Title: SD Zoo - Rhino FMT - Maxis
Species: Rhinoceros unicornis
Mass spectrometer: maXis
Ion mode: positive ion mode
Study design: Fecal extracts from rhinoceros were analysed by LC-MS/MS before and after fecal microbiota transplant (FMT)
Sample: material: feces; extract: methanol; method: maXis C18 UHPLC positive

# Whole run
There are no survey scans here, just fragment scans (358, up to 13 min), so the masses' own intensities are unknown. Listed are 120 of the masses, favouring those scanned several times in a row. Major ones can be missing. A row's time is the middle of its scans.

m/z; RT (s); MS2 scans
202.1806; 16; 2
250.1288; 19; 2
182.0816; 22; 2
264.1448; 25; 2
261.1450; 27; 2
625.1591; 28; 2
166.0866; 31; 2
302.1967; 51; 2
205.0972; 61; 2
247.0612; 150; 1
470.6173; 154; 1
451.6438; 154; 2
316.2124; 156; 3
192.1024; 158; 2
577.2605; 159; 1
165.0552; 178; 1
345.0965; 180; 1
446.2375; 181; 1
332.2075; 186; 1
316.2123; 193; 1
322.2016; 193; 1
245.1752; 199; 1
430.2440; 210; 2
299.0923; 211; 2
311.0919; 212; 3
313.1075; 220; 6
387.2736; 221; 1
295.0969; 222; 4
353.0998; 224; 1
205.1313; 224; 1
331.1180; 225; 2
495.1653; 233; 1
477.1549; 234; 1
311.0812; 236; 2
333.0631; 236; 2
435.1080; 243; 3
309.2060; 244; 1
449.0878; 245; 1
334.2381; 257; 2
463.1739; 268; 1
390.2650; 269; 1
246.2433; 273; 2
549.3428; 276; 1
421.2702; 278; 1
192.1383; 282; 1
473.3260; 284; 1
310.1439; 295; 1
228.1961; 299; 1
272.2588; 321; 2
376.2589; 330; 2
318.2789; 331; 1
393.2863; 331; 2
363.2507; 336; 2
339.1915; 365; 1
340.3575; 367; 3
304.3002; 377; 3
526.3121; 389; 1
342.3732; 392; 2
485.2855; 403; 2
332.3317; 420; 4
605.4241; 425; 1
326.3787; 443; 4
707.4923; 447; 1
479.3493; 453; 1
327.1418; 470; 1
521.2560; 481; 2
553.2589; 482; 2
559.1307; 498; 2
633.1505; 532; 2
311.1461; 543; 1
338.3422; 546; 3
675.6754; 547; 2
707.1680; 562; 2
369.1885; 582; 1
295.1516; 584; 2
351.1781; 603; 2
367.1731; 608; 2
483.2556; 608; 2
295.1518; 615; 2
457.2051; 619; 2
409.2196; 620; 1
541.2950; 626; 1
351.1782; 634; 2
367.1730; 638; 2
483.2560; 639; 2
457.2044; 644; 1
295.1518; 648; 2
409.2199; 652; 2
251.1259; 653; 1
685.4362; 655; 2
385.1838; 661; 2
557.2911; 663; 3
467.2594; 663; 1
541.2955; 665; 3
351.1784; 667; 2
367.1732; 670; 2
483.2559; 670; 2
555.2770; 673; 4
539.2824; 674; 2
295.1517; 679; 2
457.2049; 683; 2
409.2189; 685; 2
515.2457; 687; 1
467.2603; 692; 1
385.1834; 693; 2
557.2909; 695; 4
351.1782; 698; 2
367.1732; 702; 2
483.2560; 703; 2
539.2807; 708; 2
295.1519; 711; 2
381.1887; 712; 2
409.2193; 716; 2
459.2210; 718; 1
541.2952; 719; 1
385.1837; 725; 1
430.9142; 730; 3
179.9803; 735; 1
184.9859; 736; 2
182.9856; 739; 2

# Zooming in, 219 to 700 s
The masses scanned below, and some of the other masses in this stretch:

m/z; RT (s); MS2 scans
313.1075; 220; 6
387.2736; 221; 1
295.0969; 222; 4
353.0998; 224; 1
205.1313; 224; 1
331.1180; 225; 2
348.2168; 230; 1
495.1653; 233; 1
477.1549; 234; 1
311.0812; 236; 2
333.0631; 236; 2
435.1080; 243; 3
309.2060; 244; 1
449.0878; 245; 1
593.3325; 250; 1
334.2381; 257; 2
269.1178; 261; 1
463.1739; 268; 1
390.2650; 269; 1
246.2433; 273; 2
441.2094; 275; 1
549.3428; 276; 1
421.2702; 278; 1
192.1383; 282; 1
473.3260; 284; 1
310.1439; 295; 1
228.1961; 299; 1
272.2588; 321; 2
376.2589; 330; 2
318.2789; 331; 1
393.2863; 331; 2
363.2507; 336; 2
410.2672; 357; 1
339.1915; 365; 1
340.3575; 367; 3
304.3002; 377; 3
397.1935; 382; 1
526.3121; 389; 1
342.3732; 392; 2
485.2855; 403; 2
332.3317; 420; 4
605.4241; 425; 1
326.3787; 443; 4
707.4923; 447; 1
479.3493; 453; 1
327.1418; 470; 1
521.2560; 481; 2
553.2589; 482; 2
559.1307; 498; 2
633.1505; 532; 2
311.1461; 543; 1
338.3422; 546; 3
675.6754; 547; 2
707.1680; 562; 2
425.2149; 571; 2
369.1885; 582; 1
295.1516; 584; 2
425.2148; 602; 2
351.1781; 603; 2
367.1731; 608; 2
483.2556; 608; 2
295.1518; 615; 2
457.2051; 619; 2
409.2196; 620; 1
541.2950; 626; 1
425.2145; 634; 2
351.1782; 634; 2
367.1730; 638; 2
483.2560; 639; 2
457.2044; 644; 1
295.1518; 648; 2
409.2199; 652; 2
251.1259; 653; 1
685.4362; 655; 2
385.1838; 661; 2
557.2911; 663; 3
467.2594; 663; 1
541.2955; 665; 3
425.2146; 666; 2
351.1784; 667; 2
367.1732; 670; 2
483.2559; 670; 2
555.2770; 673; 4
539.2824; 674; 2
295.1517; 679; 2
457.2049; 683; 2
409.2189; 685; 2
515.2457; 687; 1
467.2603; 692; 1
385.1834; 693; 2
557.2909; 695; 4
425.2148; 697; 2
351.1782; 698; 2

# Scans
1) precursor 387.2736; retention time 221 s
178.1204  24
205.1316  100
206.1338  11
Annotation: Composition C20H36N4NaO2+; not identified further.
Annotated peaks:
- 178.1204: C9H17NNaO+
- 205.1316: C10H18N2NaO+

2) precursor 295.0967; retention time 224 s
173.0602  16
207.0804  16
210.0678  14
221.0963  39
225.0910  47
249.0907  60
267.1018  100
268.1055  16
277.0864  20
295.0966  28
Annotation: Composition C18H15O4+; not identified further.
Annotated peaks:
- 173.0602: C11H9O2+
- 207.0804: C15H11O+ loss of C3H4O3
- 221.0963: C16H13O+ loss of C2H2O3
- 225.0910: C15H13O2+ loss of C3H2O2
- 249.0907: C17H13O2+ loss of CH2O2
- 267.1018: C17H15O3+ loss of CO
- 277.0864: C18H13O3+ loss of H2O
- 295.0966: C18H15O4+ (precursor)

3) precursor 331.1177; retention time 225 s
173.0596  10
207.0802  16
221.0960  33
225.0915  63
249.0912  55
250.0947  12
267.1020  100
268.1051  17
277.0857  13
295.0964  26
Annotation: C18H19O6+; most likely C18H18O6 as [M+H]+. No structure assigned.
Annotated peaks:
- 173.0596: C11H9O2+
- 207.0802: C15H11O+
- 221.0960: C16H13O+
- 225.0915: C15H13O2+
- 249.0912: C17H13O2+
- 267.1020: C17H15O3+ loss of CH2O2 + H2O
- 277.0857: C18H13O3+ loss of 3 H2O
- 295.0964: C18H15O4+ loss of 2 H2O

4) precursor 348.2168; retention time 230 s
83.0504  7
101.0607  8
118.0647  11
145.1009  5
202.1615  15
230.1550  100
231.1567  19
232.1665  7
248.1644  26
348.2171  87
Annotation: Composition C20H30NO4+; not identified further.
Annotated peaks:
- 83.0504: C5H7O+
- 101.0607: C5H9O2+
- 118.0647: C8H8N+
- 145.1009: C11H13+
- 202.1615: C14H20N+
- 230.1550: C15H20NO+
- 248.1644: C15H22NO2+
- 348.2171: C20H30NO4+ (precursor)

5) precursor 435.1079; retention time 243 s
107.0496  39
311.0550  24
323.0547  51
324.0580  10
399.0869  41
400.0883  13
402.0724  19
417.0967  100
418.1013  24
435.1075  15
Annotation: C24H19O8+; most likely C24H18O8 as [M+H]+. No structure assigned.
Annotated peaks:
- 107.0496: C7H7O+
- 311.0550: C17H11O6+
- 323.0547: C18H11O6+
- 399.0869: C24H15O6+ loss of 2 H2O
- 417.0967: C24H17O7+ loss of H2O
- 435.1075: C24H19O8+ (precursor)

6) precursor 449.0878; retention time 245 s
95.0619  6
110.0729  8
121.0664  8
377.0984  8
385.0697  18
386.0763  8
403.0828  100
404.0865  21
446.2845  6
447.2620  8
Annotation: C24H17O9+; most likely C24H16O9 as [M+H]+. No structure assigned.
Candidates for C24H16O9 [M+H]+, with the chance of each:
- 4% CC(C(=O)O)c1c(O)cc2c(c1C(=O)O)C1(OC(=O)c3ccccc31)c1ccc(O)cc1O2
- 4% 11-O-Demethyl-6-deoxypradinone I, Cc1cc2c(c(O)c1C(=O)O)-c1c(cc3c(c1O)C(=O)c1cc(O)cc(O)c1C3=O)CC2O
- 4% CC(C(=O)O)c1ccc2c(c1C(=O)O)C(=O)OC21c2ccc(O)cc2Oc2cc(O)ccc21
- 88% not listed
Annotated peaks:
- 121.0664: C8H9O+
- 385.0697: C23H13O6+ loss of CH2O2 + H2O
- 403.0828: C23H15O7+ loss of CH2O2

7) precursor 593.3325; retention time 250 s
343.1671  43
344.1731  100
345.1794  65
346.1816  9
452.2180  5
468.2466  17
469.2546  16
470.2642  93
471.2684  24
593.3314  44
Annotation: C33H45N4O6+; most likely C33H44N4O6 as [M+H]+. No structure assigned. Likely class: Tetrapyrroles and derivatives.
Candidates for C33H44N4O6 [M+H]+, with the chance of each:
- 49% Urobilinogen, CCC1=C(C)C(Cc2[nH]c(Cc3[nH]c(CC4NC(=O)C(C)=C4CC)c(C)c3CCC(=O)O)c(CCC(=O)O)c2C)NC1=O
- 3% CCC1=C(C)C(Cc2[nH]c(Cc3[nH]c(CC4NC(=O)C(CC)=C4C)c(C)c3CCC(=O)O)c(CCC(=O)O)c2C)NC1=O
- 3% CCC=C(C)C(Cc1[nH]c(C=C2N=C(CC3NC(=O)C(C)=C3CC)C(C)=C2CCC(=O)O)c(CCC(=O)O)c1C)NC=O
- 45% not listed
Annotated peaks:
- 452.2180: C25H30N3O5+
- 468.2466: C26H34N3O5+
- 469.2546: C30H33N2O3+
- 470.2642: C26H36N3O5+
- 593.3314: C33H45N4O6+ (precursor)

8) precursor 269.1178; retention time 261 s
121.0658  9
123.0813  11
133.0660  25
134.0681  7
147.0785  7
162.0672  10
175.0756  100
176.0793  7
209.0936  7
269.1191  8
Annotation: Composition C17H17O3+; not identified further.
Annotated peaks:
- 121.0658: C8H9O+
- 123.0813: C8H11O+
- 133.0660: C9H9O+
- 175.0756: C11H11O2+ loss of C6H6O
- 269.1191: C17H17O3+ (precursor)

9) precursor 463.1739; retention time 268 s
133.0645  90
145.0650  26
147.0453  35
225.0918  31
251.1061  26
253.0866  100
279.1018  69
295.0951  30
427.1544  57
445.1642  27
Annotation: Composition C27H27O7+; not identified further.
Annotated peaks:
- 133.0645: C9H9O+
- 145.0650: C10H9O+
- 147.0453: C9H7O2+
- 225.0918: C15H13O2+
- 251.1061: C17H15O2+
- 253.0866: C16H13O3+
- 279.1018: C18H15O3+
- 295.0951: C18H15O4+
- 427.1544: C27H23O5+ loss of 2 H2O
- 445.1642: C27H25O6+ loss of H2O

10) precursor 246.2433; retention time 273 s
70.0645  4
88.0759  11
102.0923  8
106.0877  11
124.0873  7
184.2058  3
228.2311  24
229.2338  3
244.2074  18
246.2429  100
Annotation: Composition C14H32NO2+; not identified further.
Annotated peaks:
- 184.2058: C12H26N+ loss of C2H6O2
- 228.2311: C14H30NO+ loss of H2O
- 246.2429: C14H32NO2+ (precursor)

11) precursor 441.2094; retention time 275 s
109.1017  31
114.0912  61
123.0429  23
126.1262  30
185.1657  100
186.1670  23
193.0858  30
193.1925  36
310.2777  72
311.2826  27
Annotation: Small ions: 109.1017 C8H13+.

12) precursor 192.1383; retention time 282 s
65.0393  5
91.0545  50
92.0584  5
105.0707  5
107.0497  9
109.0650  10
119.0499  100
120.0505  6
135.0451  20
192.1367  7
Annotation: Composition C12H18NO+; not identified further.
Annotated peaks:
- 65.0393: C5H5+
- 91.0545: C7H7+
- 105.0707: C8H9+ loss of C4H9NO
- 107.0497: C7H7O+ loss of C5H11N
- 109.0650: C7H9O+ loss of C5H9N
- 119.0499: C8H7O+ loss of C4H11N
- 192.1367: C12H18NO+ (precursor)

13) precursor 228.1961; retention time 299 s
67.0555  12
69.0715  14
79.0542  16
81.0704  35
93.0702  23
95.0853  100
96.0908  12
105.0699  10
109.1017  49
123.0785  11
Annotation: Composition C13H26NO2+; not identified further.
Annotated peaks:
- 67.0555: C5H7+
- 69.0715: C5H9+
- 79.0542: C6H7+
- 81.0704: C6H9+
- 93.0702: C7H9+
- 95.0853: C7H11+
- 105.0699: C8H9+
- 109.1017: C8H13+

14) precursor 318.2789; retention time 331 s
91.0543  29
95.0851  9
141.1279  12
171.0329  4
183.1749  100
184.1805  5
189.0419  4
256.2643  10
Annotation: C21H36NO+; most likely C21H36NO as [M]+. No structure assigned.
Candidates for C21H36NO [M]+, with the chance of each:
- 19% CCCCCCCC(=O)CCCC[N+](C)(C)Cc1ccccc1 (in silico)
- 81% not listed
Annotated peaks:
- 91.0543: C7H7+
- 95.0851: C7H11+
- 141.1279: C9H17O+
- 183.1749: C12H23O+

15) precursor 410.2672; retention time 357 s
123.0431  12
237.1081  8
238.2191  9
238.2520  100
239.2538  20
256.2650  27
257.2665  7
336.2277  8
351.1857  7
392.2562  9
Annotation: C19H41NO6P+; most likely C19H40NO6P as [M+H]+. No structure assigned.
Annotated peaks:
- 238.2191: C15H28NO+
- 238.2520: C16H32N+
- 256.2650: C16H34NO+
- 336.2277: C16H35NO4P+ loss of C3H6O2
- 392.2562: C19H39NO5P+ loss of H2O

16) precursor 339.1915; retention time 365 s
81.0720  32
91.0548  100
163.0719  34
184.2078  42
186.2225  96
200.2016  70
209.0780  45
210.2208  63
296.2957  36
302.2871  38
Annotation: Small ions: 91.0548 C7H7+. Possible markers: 91.0548 (benzyl or tropylium).

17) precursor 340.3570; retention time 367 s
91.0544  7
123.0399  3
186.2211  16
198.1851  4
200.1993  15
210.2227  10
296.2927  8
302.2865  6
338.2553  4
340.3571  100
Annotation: Composition C22H46NO+; not identified further.

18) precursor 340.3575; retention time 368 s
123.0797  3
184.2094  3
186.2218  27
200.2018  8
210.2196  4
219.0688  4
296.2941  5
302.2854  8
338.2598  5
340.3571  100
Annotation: Composition C22H46NO+; not identified further.
Candidates for C22H46NO [M]+, with the chance of each:
- 12% CCCCCCCCCC[N+](C)(C)CCCCCCCCC(C)=O (in silico)
- 88% not listed
Annotated peaks:
- 186.2218: C12H28N+
- 200.2018: C12H26NO+
- 296.2941: C19H38NO+ loss of C3H8
- 340.3571: C22H46NO+ (precursor)

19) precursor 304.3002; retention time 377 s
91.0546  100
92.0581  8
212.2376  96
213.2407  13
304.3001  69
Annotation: [M]+ of C21H38N: Benzododecinium, CCCCCCCCCCCC[N+](C)(C)Cc1ccccc1, or an isomer much like it.
Annotated peaks:
- 91.0546: C7H7+
- 212.2376: C14H30N+ loss of C7H8
- 304.3001: C21H38N+ (precursor)

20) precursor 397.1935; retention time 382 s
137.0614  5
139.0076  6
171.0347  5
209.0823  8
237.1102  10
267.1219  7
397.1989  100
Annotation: [M+Na]+ of C17H30N2O7; best candidate, uncertain: trospectomycin, CCCCC1CC(=O)C2(O)OC3C(NC)C(O)C(NC)C(O)C3OC2O1.
Candidates for C17H30N2O7 [M+Na]+, with the chance of each:
- 51% trospectomycin, CCCCC1CC(=O)C2(O)OC3C(NC)C(O)C(NC)C(O)C3OC2O1
- 49% not listed
Annotated peaks:
- 137.0614: C8H9O2+
- 209.0823: C11H13O4+
- 397.1989: C17H30N2NaO7+ (precursor)

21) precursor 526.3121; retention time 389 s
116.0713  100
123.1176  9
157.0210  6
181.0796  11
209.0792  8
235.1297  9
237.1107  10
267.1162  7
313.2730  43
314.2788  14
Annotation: A weak lead: LPS 18:0, C24H48NO9P, [M+H]+.
Annotated peaks:
- 116.0713: C5H10NO2+
- 123.1176: C9H15+
- 313.2730: C19H37O3+

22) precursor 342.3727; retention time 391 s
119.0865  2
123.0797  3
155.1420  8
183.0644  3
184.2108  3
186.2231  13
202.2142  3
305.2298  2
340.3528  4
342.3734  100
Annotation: Ion formula probably C22H48NO+. This spectrum alone may not be enough to confirm it.

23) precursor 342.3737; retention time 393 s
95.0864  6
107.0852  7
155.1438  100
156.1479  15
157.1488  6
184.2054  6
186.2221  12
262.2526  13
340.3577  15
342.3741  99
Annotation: Formula candidates: C22H48NO+, score 0.72. If right, neutral C22H47NO, [M+H]+. Under C22H48NO+: fragments: 186.2221 C12H28N+, 184.2054 C12H26N+, 155.1438 C10H19O+, 95.0864 C7H11+.

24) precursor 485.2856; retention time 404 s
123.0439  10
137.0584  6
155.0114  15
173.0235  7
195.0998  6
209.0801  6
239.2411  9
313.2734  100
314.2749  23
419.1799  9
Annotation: A weak lead: LPG 16:0, C22H45O9P, [M+H]+. A better scan would help confirm this.
Annotated peaks:
- 155.0114: C3H8O5P+
- 209.0801: C11H13O4+
- 313.2734: C19H37O3+

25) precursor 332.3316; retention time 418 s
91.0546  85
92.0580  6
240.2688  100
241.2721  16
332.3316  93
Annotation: [M]+ of C23H42N: Benzyl-dimethyl-tetradecylammonium, CCCCCCCCCCCCCC[N+](C)(C)Cc1ccccc1, or an isomer much like it.
Annotated peaks:
- 91.0546: C7H7+
- 240.2688: C16H34N+ loss of C7H8
- 332.3316: C23H42N+ (precursor)

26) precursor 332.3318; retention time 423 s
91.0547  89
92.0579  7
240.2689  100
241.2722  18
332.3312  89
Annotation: [M]+ of C23H42N: Benzyl-dimethyl-tetradecylammonium, CCCCCCCCCCCCCC[N+](C)(C)Cc1ccccc1, or an isomer much like it.
Annotated peaks:
- 91.0547: C7H7+
- 240.2689: C16H34N+ loss of C7H8
- 332.3312: C23H42N+ (precursor)

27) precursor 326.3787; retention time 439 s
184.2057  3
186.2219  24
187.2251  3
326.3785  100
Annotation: [M]+ of C22H48N: Didecyl-dimethylammonium, CCCCCCCCCC[N+](C)(C)CCCCCCCCCC, or an isomer much like it.
Annotated peaks:
- 184.2057: C12H26N+
- 186.2219: C12H28N+
- 326.3785: C22H48N+ (precursor)

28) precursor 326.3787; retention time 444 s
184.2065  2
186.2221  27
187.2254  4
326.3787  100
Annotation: [M]+ of C22H48N: Didecyl-dimethylammonium, CCCCCCCCCC[N+](C)(C)CCCCCCCCCC, or an isomer much like it.
Annotated peaks:
- 184.2065: C12H26N+
- 186.2221: C12H28N+
- 326.3787: C22H48N+ (precursor)

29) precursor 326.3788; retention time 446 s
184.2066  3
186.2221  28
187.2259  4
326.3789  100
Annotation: [M]+ of C22H48N: Didecyl-dimethylammonium, CCCCCCCCCC[N+](C)(C)CCCCCCCCCC, or an isomer much like it.
Annotated peaks:
- 184.2066: C12H26N+
- 186.2221: C12H28N+
- 326.3789: C22H48N+ (precursor)

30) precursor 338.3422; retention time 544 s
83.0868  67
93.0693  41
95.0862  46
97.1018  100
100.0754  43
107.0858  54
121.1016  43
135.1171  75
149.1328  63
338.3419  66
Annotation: Lipid FA 22:1 amide (C22H43NO, [M+H]+), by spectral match.
Annotated peaks:
- 83.0868: C6H11+
- 93.0693: C7H9+
- 95.0862: C7H11+
- 97.1018: C7H13+
- 100.0754: C5H10NO+
- 107.0858: C8H11+
- 121.1016: C9H13+
- 135.1171: C10H15+
- 149.1328: C11H17+
- 338.3419: C22H44NO+ (precursor)

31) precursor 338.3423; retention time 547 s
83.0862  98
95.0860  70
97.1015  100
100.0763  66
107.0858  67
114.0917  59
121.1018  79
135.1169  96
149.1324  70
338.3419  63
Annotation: Composition C22H44NO+; not identified further. Likely class: Fatty Acyls.
Annotated peaks:
- 83.0862: C6H11+
- 95.0860: C7H11+
- 97.1015: C7H13+
- 100.0763: C5H10NO+
- 107.0858: C8H11+
- 114.0917: C6H12NO+
- 121.1018: C9H13+
- 135.1169: C10H15+
- 149.1324: C11H17+
- 338.3419: C22H44NO+ (precursor)

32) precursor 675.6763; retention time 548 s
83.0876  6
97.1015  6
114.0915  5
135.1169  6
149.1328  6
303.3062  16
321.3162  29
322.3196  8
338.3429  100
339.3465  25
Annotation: Appears at about the same time as scan 30, and the two masses fit one molecule, C22H43NO, as [M+H]+ there and [2M+H]+ here. So this ion is probably C44H87N2O2+.
Annotated peaks:
- 97.1015: C7H13+
- 114.0915: C6H12NO+
- 135.1169: C10H15+
- 149.1328: C11H17+
- 303.3062: C22H39+
- 321.3162: C22H41O+
- 338.3429: C22H44NO+

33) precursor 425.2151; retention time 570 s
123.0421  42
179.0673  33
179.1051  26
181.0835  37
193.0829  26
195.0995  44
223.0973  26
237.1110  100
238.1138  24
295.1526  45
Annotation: C20H34NaO8+; most likely C20H34O8 as [M+Na]+. No structure assigned.
Annotated peaks:
- 179.0673: C8H12NaO3+
- 179.1051: C9H16NaO2+
- 181.0835: C8H14NaO3+
- 193.0829: C9H14NaO3+
- 195.0995: C9H16NaO3+
- 223.0973: C12H15O4+

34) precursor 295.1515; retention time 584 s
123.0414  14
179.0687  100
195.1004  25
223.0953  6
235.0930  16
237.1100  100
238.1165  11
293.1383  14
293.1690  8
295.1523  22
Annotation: Ion formula probably C14H24NaO5+.
Candidates for C14H24O5 [M+Na]+, with the chance of each:
- 16% 1,2-bis[(4S)-2,2-dimethyl-1,3-dioxolan-4-yl]but-3-en-2-ol, C=CC(O)(CC1COC(C)(C)O1)C1COC(C)(C)O1
- 84% not listed
Annotated peaks:
- 179.0687: C8H12NaO3+
- 235.0930: C11H16NaO4+ loss of C3H8O
- 295.1523: C14H24NaO5+ (precursor)

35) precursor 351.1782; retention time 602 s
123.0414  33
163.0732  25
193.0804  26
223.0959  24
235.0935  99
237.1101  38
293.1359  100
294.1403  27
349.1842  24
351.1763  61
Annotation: C17H28NaO6+; most likely C17H28O6 as [M+Na]+. No structure assigned.
Annotated peaks:
- 163.0732: C8H12NaO2+
- 235.0935: C11H16NaO4+
- 293.1359: C14H22NaO5+ loss of C3H6O
- 351.1763: C17H28NaO6+ (precursor)

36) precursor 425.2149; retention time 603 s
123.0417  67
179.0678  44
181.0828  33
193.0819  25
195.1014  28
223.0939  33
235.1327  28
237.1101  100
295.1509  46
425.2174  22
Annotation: C20H34NaO8+; most likely C20H34O8 as [M+Na]+. No structure assigned.
Annotated peaks:
- 179.0678: C8H12NaO3+
- 181.0828: C8H14NaO3+
- 223.0939: C10H16NaO4+
- 295.1509: C14H24NaO5+
- 425.2174: C20H34NaO8+ (precursor)

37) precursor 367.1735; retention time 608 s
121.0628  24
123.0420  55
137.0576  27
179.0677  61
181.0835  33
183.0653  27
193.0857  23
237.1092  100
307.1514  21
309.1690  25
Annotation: C17H28NaO7+; most likely C17H28O7 as [M+Na]+. No structure assigned. A better scan would help confirm this.
Annotated peaks:
- 121.0628: C6H10NaO+
- 137.0576: C6H10NaO2+
- 179.0677: C8H12NaO3+
- 181.0835: C8H14NaO3+
- 183.0653: C9H11O4+
- 307.1514: C15H24NaO5+ loss of C2H4O2

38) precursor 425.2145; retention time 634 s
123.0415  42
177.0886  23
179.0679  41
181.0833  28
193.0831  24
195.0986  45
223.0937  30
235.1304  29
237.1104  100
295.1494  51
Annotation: C20H34NaO8+; most likely C20H34O8 as [M+Na]+. No structure assigned.
Annotated peaks:
- 177.0886: C9H14NaO2+
- 179.0679: C8H12NaO3+
- 181.0833: C8H14NaO3+
- 193.0831: C9H14NaO3+
- 195.0986: C9H16NaO3+
- 223.0937: C10H16NaO4+
- 235.1304: C12H20NaO3+

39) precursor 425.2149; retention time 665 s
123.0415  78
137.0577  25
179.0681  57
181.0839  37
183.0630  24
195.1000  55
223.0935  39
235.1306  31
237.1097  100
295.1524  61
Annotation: C20H34NaO8+; most likely C20H34O8 as [M+Na]+. No structure assigned.
Annotated peaks:
- 137.0577: C6H10NaO2+
- 179.0681: C8H12NaO3+
- 181.0839: C8H14NaO3+
- 183.0630: C7H12NaO4+
- 195.1000: C9H16NaO3+
- 223.0935: C10H16NaO4+
- 235.1306: C12H20NaO3+

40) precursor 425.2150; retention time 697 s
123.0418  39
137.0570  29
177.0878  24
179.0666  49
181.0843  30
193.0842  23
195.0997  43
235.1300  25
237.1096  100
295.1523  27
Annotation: C20H34NaO8+; most likely C20H34O8 as [M+Na]+. No structure assigned.
Annotated peaks:
- 137.0570: C6H10NaO2+
- 177.0878: C9H14NaO2+
- 181.0843: C8H14NaO3+
- 193.0842: C9H14NaO3+
- 195.0997: C9H16NaO3+
- 235.1300: C12H20NaO3+

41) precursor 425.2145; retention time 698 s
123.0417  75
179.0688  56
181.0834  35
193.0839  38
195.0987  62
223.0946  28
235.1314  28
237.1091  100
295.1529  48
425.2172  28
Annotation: C20H34NaO8+; most likely C20H34O8 as [M+Na]+. No structure assigned.
Annotated peaks:
- 179.0688: C8H12NaO3+
- 181.0834: C8H14NaO3+
- 193.0839: C9H14NaO3+
- 195.0987: C9H16NaO3+
- 223.0946: C10H16NaO4+
- 425.2172: C20H34NaO8+ (precursor)

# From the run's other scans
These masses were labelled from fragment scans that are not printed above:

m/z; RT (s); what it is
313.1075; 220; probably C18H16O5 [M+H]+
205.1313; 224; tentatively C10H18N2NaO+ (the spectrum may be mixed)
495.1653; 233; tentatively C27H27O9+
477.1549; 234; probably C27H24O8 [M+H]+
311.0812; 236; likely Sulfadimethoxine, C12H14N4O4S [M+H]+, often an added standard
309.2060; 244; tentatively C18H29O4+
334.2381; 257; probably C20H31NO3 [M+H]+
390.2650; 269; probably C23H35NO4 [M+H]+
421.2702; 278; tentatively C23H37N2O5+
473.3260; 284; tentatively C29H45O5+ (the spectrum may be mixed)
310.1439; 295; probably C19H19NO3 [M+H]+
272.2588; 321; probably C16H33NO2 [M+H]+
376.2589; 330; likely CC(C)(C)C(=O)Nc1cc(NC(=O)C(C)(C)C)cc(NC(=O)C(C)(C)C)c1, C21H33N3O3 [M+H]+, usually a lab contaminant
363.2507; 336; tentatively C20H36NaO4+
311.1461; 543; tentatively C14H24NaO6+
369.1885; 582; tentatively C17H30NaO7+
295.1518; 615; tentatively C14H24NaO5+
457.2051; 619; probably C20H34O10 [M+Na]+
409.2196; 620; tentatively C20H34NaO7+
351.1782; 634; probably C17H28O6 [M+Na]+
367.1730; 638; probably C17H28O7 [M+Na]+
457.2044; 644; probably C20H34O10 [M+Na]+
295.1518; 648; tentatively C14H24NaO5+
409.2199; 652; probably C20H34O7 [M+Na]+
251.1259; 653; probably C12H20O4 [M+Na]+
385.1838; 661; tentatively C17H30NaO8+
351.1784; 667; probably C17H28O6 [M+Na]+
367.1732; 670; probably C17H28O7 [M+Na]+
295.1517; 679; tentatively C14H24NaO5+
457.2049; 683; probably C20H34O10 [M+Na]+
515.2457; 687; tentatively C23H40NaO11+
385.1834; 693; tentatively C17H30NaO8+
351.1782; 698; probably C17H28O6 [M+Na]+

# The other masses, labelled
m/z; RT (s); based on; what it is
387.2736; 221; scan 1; C20H36N4NaO2+
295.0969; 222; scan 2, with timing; probably [M+H-2H2O]+ of the molecule that gives 331.1180 (C18H18O6)
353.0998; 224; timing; probably [M+Na]+ of the molecule that gives 331.1180 (C18H18O6)
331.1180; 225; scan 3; probably C18H18O6 [M+H]+
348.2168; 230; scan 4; C20H30NO4+
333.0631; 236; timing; probably [M+Na]+ of the molecule that gives 311.0812 (likely Sulfadimethoxine), often an added standard
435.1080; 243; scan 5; probably C24H18O8 [M+H]+
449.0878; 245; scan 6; probably C24H16O9 [M+H]+
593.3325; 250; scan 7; probably C33H44N4O6 [M+H]+
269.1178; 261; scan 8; C17H17O3+
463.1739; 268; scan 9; C27H27O7+
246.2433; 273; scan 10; C14H32NO2+
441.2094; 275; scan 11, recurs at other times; unassigned (perhaps background, or a peak's tail)
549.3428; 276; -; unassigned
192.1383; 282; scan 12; C12H18NO+
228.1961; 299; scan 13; C13H26NO2+
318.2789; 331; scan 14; probably C21H36NO [M]+
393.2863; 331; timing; probably [M+NH4]+ of the molecule that gives 376.2589 (C21H33N3O3), usually a lab contaminant
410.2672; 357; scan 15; probably C19H40NO6P [M+H]+
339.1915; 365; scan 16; unassigned
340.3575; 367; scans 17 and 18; probably C22H46NO+
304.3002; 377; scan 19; Benzododecinium or an isomer, C21H38N [M]+, usually a lab contaminant
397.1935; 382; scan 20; tentatively trospectomycin, C17H30N2O7 [M+Na]+
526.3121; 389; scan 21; tentatively LPS 18:0, C24H48NO9P [M+H]+
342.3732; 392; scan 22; tentatively C22H48NO+
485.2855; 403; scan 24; tentatively LPG 16:0, C22H45O9P [M+H]+
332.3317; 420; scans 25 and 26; Benzyl-dimethyl-tetradecylammonium or an isomer, C23H42N [M]+, usually a lab contaminant
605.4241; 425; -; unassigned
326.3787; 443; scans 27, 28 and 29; Didecyl-dimethylammonium or an isomer, C22H48N [M]+, usually a lab contaminant
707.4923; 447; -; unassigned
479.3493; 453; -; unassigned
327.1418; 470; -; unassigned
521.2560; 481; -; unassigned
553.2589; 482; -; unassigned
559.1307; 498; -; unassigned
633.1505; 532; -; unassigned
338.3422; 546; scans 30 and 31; putatively FA 22:1 amide, C22H43NO [M+H]+, usually a lab contaminant
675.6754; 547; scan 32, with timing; probably [2M+H]+ of the molecule that gives 338.3422 (putatively FA 22:1 amide), usually a lab contaminant
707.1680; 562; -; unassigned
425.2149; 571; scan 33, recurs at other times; probably C20H34O8 [M+Na]+ (perhaps background, or a peak's tail)
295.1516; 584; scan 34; tentatively C14H24NaO5+
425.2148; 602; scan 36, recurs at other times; probably C20H34O8 [M+Na]+ (perhaps background, or a peak's tail)
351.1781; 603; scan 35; probably C17H28O6 [M+Na]+
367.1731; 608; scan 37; probably C17H28O7 [M+Na]+
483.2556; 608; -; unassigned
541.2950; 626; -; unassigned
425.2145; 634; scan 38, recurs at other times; probably C20H34O8 [M+Na]+ (perhaps background, or a peak's tail)
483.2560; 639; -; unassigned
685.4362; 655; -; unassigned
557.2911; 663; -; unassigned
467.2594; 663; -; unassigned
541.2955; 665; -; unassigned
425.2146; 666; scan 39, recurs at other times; probably C20H34O8 [M+Na]+ (perhaps background, or a peak's tail)
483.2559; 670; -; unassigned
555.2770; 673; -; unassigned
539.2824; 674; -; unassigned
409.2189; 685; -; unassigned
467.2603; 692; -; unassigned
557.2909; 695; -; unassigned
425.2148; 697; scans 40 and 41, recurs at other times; probably C20H34O8 [M+Na]+ (perhaps background, or a peak's tail)

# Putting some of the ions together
- At 225 s, 3 masses probably come from one molecule, C18H18O6: 331.1180 [M+H]+, 353.0998 [M+Na]+ and 295.0969 [M+H-2H2O]+.
- At 236 s, 2 masses probably come from one molecule, likely Sulfadimethoxine (C12H14N4O4S), often an added standard: 311.0812 [M+H]+ and 333.0631 [M+Na]+.
- At 330 s, 2 masses probably come from one molecule, likely CC(C)(C)C(=O)Nc1cc(NC(=O)C(C)(C)C)cc(NC(=O)C(C)(C)C)c1 (C21H33N3O3), usually a lab contaminant: 376.2589 [M+H]+ and 393.2863 [M+NH4]+.
- At 546 s, 2 masses probably come from one molecule, putatively FA 22:1 amide (C22H43NO), usually a lab contaminant: 338.3422 [M+H]+ and 675.6754 [2M+H]+.